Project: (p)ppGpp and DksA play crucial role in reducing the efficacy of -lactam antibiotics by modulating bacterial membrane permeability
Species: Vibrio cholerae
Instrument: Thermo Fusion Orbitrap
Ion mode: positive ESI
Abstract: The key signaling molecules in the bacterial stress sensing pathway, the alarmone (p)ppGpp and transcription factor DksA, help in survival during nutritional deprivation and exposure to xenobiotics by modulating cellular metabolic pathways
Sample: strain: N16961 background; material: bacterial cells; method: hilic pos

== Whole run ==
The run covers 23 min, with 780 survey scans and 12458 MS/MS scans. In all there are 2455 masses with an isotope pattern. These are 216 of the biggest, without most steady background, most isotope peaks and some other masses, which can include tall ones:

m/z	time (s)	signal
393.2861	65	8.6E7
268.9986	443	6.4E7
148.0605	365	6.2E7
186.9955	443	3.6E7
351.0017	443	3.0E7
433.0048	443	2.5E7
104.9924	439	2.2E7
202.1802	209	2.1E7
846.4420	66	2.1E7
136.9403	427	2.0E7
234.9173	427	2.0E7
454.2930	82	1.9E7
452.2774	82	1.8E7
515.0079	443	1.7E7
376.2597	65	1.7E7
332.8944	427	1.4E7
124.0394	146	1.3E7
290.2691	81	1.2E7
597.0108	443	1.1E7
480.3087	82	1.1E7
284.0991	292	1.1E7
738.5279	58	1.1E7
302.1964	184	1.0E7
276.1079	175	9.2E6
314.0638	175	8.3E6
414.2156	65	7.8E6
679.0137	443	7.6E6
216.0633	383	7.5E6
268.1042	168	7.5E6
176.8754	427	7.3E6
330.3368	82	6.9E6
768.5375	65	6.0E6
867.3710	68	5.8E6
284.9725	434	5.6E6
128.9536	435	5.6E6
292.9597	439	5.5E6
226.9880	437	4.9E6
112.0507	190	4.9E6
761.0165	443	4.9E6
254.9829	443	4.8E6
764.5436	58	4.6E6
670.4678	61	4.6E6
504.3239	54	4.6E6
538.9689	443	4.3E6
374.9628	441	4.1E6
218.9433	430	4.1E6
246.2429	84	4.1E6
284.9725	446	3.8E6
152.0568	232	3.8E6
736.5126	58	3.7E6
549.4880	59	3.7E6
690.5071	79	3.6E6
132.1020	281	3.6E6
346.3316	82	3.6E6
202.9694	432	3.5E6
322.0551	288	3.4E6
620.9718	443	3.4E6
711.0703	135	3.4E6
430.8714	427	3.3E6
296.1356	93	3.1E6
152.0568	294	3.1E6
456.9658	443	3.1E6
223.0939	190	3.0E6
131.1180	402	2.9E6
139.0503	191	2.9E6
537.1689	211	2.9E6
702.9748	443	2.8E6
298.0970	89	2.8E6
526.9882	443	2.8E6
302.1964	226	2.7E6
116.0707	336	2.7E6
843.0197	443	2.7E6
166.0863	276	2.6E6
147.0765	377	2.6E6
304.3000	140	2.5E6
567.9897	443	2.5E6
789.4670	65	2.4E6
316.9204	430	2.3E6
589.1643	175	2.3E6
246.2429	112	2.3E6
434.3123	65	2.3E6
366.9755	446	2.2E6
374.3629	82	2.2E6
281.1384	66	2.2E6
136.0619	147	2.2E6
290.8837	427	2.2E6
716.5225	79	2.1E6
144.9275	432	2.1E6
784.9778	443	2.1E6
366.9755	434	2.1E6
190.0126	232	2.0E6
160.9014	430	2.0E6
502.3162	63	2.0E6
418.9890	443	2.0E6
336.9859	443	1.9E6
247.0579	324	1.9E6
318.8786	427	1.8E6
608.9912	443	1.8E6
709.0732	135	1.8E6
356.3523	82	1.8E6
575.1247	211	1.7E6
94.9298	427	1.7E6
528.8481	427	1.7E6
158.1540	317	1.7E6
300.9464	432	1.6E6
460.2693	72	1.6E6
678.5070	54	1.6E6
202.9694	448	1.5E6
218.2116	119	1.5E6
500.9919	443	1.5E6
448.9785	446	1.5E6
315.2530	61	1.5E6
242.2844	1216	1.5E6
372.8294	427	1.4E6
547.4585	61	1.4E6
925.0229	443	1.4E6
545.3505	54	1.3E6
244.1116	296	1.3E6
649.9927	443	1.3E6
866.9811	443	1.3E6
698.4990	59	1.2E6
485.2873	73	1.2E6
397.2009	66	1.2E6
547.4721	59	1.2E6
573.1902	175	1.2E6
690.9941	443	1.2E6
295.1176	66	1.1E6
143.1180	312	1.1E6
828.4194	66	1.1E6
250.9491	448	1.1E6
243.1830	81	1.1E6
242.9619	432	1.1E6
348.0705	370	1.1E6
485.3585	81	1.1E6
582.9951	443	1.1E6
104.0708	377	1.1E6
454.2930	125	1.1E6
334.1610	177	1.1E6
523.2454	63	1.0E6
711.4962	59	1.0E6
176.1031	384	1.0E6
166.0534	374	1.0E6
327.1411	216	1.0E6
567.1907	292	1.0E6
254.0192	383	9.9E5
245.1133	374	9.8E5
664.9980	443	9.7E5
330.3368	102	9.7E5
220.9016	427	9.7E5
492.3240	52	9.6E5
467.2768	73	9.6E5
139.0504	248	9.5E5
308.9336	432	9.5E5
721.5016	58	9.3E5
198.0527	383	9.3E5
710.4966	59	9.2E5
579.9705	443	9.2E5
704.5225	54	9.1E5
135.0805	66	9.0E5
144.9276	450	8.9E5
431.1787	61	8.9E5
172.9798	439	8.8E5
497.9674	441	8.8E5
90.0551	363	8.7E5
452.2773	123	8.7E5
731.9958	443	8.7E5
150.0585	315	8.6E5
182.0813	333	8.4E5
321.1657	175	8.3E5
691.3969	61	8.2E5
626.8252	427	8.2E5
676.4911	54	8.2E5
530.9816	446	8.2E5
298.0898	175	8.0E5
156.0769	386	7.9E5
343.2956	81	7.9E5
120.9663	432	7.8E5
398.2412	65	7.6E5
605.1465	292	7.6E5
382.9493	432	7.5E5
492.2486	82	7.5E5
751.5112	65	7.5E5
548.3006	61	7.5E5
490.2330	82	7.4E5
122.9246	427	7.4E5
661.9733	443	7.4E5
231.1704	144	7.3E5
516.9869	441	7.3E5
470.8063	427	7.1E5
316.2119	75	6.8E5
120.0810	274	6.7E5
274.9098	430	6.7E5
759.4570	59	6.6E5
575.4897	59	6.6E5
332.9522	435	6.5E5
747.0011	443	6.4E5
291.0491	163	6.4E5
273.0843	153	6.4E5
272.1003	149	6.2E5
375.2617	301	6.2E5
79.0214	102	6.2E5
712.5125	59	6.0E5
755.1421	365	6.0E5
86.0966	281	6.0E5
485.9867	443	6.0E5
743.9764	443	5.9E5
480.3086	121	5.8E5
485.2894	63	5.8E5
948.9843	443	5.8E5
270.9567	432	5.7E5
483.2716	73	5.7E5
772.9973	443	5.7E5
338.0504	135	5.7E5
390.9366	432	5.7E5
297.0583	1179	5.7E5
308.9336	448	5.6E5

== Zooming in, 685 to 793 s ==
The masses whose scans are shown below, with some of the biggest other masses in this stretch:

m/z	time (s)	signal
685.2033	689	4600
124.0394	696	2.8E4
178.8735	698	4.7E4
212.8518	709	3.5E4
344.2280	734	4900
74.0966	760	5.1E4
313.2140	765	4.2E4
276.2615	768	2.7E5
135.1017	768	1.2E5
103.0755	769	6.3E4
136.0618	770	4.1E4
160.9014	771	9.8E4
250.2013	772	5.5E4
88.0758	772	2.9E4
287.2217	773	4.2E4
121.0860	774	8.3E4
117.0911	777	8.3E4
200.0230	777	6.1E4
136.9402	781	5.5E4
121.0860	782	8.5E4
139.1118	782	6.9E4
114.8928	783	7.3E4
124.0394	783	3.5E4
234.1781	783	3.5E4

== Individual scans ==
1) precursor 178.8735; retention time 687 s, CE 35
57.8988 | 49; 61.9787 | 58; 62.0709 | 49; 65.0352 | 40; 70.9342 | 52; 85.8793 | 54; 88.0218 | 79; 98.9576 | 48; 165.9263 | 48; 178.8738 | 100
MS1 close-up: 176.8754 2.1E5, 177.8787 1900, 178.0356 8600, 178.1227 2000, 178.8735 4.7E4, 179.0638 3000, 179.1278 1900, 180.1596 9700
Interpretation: Reads as inorganic or metal-containing ion. Confidence 0.65.

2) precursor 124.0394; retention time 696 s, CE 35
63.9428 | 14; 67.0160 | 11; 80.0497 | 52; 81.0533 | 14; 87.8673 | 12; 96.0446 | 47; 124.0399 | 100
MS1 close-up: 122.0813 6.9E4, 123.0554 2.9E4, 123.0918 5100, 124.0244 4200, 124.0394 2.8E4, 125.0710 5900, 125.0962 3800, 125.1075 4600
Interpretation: Likely nicotinic acid, O=C(O)c1cccnc1 (C6H5NO2, [M+H]+). Confidence 0.83.
Peak formulas, by exact mass: 124.0399 C6H6NO2+ (precursor) | 96.0446 C5H6NO+ (loss of CO) | 80.0497 C5H6N+ (loss of CO2)
Candidates for C6H5NO2 [M+H]+, with the chance of each: nicotinic acid, O=C(O)c1cccnc1 0.83 | other 0.17

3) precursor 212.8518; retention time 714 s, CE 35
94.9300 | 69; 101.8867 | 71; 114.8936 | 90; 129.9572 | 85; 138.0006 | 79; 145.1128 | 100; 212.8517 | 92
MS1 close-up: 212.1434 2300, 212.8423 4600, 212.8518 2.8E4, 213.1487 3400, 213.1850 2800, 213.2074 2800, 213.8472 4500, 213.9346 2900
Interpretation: Reads as inorganic or metal-containing ion. Confidence 0.65.

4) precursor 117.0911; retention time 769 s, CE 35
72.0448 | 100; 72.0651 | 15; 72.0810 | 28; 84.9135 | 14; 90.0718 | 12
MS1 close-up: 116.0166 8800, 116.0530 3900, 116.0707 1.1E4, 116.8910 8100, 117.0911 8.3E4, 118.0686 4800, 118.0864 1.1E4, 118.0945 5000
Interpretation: Ion C6H13O2+, likely [M+H]+ of C6H12O2; structure open. Much of the strong signal is not assigned to this ion.

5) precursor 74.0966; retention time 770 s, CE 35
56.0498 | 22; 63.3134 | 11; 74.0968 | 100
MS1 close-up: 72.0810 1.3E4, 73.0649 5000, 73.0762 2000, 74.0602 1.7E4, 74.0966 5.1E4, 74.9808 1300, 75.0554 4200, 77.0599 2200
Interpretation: The ion is C4H12N+. A better scan would help confirm this.

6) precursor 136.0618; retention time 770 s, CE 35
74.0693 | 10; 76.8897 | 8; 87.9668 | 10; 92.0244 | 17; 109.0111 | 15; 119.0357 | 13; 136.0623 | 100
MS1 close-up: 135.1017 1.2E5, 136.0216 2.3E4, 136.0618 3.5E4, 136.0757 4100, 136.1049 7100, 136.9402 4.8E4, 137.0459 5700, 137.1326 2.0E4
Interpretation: The ion is C5H6N5+.

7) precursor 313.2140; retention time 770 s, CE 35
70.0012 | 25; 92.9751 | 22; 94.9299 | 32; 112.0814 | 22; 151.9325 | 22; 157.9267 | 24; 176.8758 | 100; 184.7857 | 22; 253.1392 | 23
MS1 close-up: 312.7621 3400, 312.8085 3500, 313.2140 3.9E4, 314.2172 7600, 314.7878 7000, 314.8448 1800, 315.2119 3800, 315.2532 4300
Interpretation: The ion is C16H34KO3+. Another ion of the same compound would help confirm this. Much of the strong signal is not assigned to this ion.

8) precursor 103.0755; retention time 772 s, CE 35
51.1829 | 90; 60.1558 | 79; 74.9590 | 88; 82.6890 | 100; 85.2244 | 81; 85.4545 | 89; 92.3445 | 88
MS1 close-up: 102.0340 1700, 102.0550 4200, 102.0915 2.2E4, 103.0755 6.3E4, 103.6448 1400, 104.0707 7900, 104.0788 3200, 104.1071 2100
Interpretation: The ion is C5H11O2+. A better scan would help confirm this. Much of the strong signal is not assigned to this ion.

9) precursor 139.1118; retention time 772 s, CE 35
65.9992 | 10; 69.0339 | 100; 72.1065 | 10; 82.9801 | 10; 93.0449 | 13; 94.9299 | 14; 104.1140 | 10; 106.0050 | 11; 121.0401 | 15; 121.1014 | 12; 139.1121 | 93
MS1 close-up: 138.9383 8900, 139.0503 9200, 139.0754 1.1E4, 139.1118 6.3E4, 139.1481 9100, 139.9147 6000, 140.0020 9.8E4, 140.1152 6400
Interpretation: [M+H]+ of C9H14O; a weak lead is Isophorone, CC1=CC(=O)CC(C)(C)C1 or something close to it. A better scan would help confirm this. Confidence 0.52.
Peak formulas, by exact mass: 139.1121 C9H15O+ (precursor) | 121.1014 C9H13+ (loss of H2O) | 69.0339 C4H5O+ (loss of C5H10)
Candidates for C9H14O [M+H]+, with the chance of each: Isophorone, CC1=CC(=O)CC(C)(C)C1 0.48 | 3,4,5-trimethylcyclohex-2-en-1-one, CC1=CC(=O)CC(C)C1C 0.06 | 4-ethyl-3,4-dimethylcyclopent-2-en-1-one, CCC1(C)CC(=O)C=C1C 0.05 | 5-ethyl-3-methylcyclohex-2-en-1-one, CCC1CC(=O)C=C(C)C1 0.03 | other 0.38

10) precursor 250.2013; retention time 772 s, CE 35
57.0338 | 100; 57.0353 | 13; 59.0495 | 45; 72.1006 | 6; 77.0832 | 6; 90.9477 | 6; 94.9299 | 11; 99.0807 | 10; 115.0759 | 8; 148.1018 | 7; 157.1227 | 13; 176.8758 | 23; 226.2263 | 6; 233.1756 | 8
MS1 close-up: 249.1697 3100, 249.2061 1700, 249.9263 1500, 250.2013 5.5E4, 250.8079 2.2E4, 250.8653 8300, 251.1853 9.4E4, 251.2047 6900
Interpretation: Tentative composition C12H28NO4+. Confidence 0.67.
Peak formulas, by exact mass: 233.1756 C12H25O4+ (loss of NH3) | 157.1227 C9H17O2+ | 115.0759 C6H11O2+ | 99.0807 C6H11O+ | 59.0495 C3H7O+ (loss of C9H21NO3) | 57.0338 C3H5O+
Candidates for C12H24O4 [M+NH4]+, with the chance of each: C=CCOCC(C)OCC(C)OCC(C)O 0.31 | 2-[2-(2-prop-2-enoxypropoxy)propoxy]propan-1-ol, C=CCOC(C)COC(C)COC(C)CO 0.05 | other 0.64

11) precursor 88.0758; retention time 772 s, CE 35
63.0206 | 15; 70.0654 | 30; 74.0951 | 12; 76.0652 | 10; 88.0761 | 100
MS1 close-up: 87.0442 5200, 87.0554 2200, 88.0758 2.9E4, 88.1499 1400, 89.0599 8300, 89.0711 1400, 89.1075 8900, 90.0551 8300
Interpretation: Ion C4H10NO+, likely [M+H]+ of C4H9NO; structure open.

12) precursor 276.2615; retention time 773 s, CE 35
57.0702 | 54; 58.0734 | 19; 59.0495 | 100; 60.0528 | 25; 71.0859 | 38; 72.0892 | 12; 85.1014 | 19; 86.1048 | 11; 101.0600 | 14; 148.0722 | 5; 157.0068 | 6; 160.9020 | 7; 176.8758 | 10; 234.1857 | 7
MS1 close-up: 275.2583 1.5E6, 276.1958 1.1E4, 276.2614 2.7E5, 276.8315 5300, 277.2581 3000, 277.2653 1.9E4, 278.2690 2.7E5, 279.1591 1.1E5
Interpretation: Ion C16H35O3+, likely [M+H]+ of C16H34O3; structure open. What was isolated is the M+1 isotope of that ion. Confidence 0.92.

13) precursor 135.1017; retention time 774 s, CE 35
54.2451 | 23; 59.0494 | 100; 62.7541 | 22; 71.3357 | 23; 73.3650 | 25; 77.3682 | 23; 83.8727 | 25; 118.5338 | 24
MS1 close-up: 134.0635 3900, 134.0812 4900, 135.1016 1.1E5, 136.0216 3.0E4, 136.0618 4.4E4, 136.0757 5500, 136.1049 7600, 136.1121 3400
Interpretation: The ion is C6H15O3+. A better scan would help confirm this. Much of the strong signal is not assigned to this ion.

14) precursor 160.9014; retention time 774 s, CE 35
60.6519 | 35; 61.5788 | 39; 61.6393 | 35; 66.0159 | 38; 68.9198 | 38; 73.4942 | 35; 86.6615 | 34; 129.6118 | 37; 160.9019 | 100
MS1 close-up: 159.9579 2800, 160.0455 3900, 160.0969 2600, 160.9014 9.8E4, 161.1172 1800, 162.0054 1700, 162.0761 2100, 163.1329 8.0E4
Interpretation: Reads as inorganic or metal-containing ion. A better scan would help confirm this. Confidence 0.78.

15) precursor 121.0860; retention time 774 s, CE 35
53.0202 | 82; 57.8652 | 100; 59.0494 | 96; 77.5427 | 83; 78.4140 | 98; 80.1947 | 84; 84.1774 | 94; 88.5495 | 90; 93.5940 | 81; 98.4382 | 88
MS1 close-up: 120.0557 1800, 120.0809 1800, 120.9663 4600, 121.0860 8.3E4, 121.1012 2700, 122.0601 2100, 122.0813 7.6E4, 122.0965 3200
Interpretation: Ion C5H13O3+, likely [M+H]+ of C5H12O3; structure open. Much of the strong signal is not assigned to this ion.

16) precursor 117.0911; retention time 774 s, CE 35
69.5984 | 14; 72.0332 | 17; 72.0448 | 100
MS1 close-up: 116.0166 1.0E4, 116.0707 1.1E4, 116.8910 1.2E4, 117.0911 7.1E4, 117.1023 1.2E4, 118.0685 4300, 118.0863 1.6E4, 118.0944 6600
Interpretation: The ion is C6H13O2+. A better scan would help confirm this. Much of the strong signal is not assigned to this ion.

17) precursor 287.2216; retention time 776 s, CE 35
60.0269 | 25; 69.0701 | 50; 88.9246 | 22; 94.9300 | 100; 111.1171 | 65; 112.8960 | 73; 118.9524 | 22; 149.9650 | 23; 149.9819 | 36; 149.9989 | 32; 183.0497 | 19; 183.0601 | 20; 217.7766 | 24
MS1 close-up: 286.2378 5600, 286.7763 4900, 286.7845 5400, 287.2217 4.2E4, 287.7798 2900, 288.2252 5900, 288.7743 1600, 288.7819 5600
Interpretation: Tentative composition C16H31O4+. Much of the strong signal is not assigned to this ion.

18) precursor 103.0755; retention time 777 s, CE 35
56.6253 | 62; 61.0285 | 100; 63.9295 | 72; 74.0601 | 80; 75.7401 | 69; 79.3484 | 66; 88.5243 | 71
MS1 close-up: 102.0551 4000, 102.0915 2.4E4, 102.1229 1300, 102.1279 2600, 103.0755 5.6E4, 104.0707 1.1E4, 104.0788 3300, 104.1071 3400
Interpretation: Ion C5H11O2+, likely [M+H]+ of C5H10O2; structure open. Much of the strong signal is not assigned to this ion.

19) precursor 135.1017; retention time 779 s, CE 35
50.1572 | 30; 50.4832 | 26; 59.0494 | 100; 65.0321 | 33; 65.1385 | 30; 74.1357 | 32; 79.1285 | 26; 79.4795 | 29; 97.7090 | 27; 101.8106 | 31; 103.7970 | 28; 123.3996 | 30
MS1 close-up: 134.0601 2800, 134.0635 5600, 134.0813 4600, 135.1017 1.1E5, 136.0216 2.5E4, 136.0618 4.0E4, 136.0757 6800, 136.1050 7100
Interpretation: The ion is C6H15O3+. A better scan would help confirm this. Much of the strong signal is not assigned to this ion.

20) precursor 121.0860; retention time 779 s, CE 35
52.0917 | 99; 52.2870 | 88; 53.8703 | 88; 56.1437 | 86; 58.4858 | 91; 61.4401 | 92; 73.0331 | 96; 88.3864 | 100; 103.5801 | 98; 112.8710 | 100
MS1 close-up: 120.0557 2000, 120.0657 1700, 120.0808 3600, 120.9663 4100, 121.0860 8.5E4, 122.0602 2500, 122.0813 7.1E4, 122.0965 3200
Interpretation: The ion is C5H13O3+. A better scan would help confirm this. Much of the strong signal is not assigned to this ion.

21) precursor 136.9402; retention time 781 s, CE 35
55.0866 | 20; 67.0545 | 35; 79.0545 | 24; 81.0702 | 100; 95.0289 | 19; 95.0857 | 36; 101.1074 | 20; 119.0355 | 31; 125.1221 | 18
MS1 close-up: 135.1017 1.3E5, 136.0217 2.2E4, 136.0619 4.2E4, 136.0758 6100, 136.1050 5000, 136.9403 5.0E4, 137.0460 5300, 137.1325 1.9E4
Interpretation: Formula: undetermined. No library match.

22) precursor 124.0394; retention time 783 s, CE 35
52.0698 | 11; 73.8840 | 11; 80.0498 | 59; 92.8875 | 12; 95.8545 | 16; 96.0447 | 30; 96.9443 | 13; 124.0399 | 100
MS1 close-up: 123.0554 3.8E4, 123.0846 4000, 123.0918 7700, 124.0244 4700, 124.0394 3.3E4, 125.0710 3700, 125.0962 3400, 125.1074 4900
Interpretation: Tentatively nicotinic acid, O=C(O)c1cccnc1 (C6H5NO2, [M+H]+). Confidence 0.61. Likely class: Pyridines and derivatives.
Peak formulas, by exact mass: 124.0399 C6H6NO2+ (precursor) | 96.0447 C5H6NO+ (loss of CO) | 80.0498 C5H6N+ (loss of CO2)
Candidates for C6H5NO2 [M+H]+, with the chance of each: nicotinic acid, O=C(O)c1cccnc1 0.61 | Isonicotinic acid, O=C(O)c1ccncc1 0.24 | other 0.15

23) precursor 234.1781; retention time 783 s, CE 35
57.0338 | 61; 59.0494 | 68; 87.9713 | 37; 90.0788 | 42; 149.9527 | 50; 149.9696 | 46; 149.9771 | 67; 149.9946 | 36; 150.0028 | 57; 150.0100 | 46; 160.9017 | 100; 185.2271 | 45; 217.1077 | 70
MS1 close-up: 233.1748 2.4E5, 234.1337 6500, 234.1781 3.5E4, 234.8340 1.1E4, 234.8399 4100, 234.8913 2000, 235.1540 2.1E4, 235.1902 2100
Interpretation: The ion is C12H25O4+. What was isolated is the M+1 isotope of that ion.

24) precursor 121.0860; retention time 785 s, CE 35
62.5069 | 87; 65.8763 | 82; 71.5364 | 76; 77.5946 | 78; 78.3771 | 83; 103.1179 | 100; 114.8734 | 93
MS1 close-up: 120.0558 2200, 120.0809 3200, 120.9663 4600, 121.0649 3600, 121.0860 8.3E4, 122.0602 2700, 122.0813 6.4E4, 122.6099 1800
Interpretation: Tentative composition C5H13O3+. A better scan would help confirm this. Much of the strong signal is not assigned to this ion.

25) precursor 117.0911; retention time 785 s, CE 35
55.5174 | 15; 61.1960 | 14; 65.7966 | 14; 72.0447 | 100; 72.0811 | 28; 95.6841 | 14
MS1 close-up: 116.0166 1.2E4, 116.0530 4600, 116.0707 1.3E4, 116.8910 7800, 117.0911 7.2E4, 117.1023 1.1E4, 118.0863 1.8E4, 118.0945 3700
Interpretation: Ion C6H13O2+, likely [M+H]+ of C6H12O2; structure open. Much of the strong signal is not assigned to this ion.

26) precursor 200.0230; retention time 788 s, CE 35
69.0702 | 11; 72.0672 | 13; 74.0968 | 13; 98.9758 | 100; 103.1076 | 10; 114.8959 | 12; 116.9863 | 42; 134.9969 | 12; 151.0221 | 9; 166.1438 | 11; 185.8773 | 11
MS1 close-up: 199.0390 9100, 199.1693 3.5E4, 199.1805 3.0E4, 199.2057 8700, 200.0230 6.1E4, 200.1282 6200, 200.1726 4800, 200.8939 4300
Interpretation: Reads as inorganic or metal-containing ion. A better scan would help confirm this. Confidence 0.78.

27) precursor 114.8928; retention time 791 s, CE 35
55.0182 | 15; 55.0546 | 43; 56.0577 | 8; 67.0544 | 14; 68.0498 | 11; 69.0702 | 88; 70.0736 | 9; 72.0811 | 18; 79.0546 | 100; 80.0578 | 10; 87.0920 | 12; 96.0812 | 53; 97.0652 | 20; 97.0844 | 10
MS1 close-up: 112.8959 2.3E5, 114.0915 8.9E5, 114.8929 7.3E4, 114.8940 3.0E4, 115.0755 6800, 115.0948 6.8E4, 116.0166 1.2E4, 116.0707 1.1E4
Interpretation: Formula: undetermined. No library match. The spectrum may be mixed.

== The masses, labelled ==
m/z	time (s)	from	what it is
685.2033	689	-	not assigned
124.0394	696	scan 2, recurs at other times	likely nicotinic acid, C6H5NO2 [M+H]+ (perhaps background, or a peak's tail)
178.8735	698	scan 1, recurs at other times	probably an inorganic or metal-containing ion (perhaps background, or a peak's tail)
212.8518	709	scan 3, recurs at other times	probably an inorganic or metal-containing ion (perhaps background, or a peak's tail)
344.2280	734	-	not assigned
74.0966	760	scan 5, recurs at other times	probably C4H12N+ (perhaps background, or a peak's tail)
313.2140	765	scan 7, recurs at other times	probably C16H34KO3+ (the spectrum may be mixed) (perhaps background, or a peak's tail)
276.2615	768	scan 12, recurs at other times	perhaps an isotope peak of C16H35O3+ (perhaps background, or a peak's tail)
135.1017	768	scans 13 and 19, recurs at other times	probably C6H15O3+ (the spectrum may be mixed) (perhaps background, or a peak's tail)
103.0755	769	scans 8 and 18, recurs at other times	probably C5H10O2 [M+H]+ (the spectrum may be mixed) (perhaps background, or a peak's tail)
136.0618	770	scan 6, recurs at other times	probably C5H6N5+ (perhaps background, or a peak's tail)
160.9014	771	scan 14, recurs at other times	probably an inorganic or metal-containing ion (perhaps background, or a peak's tail)
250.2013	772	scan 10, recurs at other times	tentatively C12H28NO4+ (perhaps background, or a peak's tail)
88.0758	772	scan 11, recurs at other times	probably C4H9NO [M+H]+ (perhaps background, or a peak's tail)
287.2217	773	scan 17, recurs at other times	tentatively C16H31O4+ (the spectrum may be mixed) (perhaps background, or a peak's tail)
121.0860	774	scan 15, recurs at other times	probably C5H12O3 [M+H]+ (the spectrum may be mixed) (perhaps background, or a peak's tail)
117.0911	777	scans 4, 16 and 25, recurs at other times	probably C6H12O2 [M+H]+ (the spectrum may be mixed) (perhaps background, or a peak's tail)
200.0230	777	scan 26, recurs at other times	probably an inorganic or metal-containing ion (perhaps background, or a peak's tail)
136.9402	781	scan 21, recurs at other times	not assigned (perhaps background, or a peak's tail)
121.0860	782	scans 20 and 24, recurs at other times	probably C5H13O3+ (the spectrum may be mixed) (perhaps background, or a peak's tail)
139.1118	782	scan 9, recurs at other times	tentatively Isophorone or an isomer, C9H14O [M+H]+ (perhaps background, or a peak's tail)
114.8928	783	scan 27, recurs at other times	not assigned (perhaps background, or a peak's tail)
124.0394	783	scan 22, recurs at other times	tentatively nicotinic acid, C6H5NO2 [M+H]+ (perhaps background, or a peak's tail)
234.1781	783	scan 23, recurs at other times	perhaps an isotope peak of C12H25O4+ (perhaps background, or a peak's tail)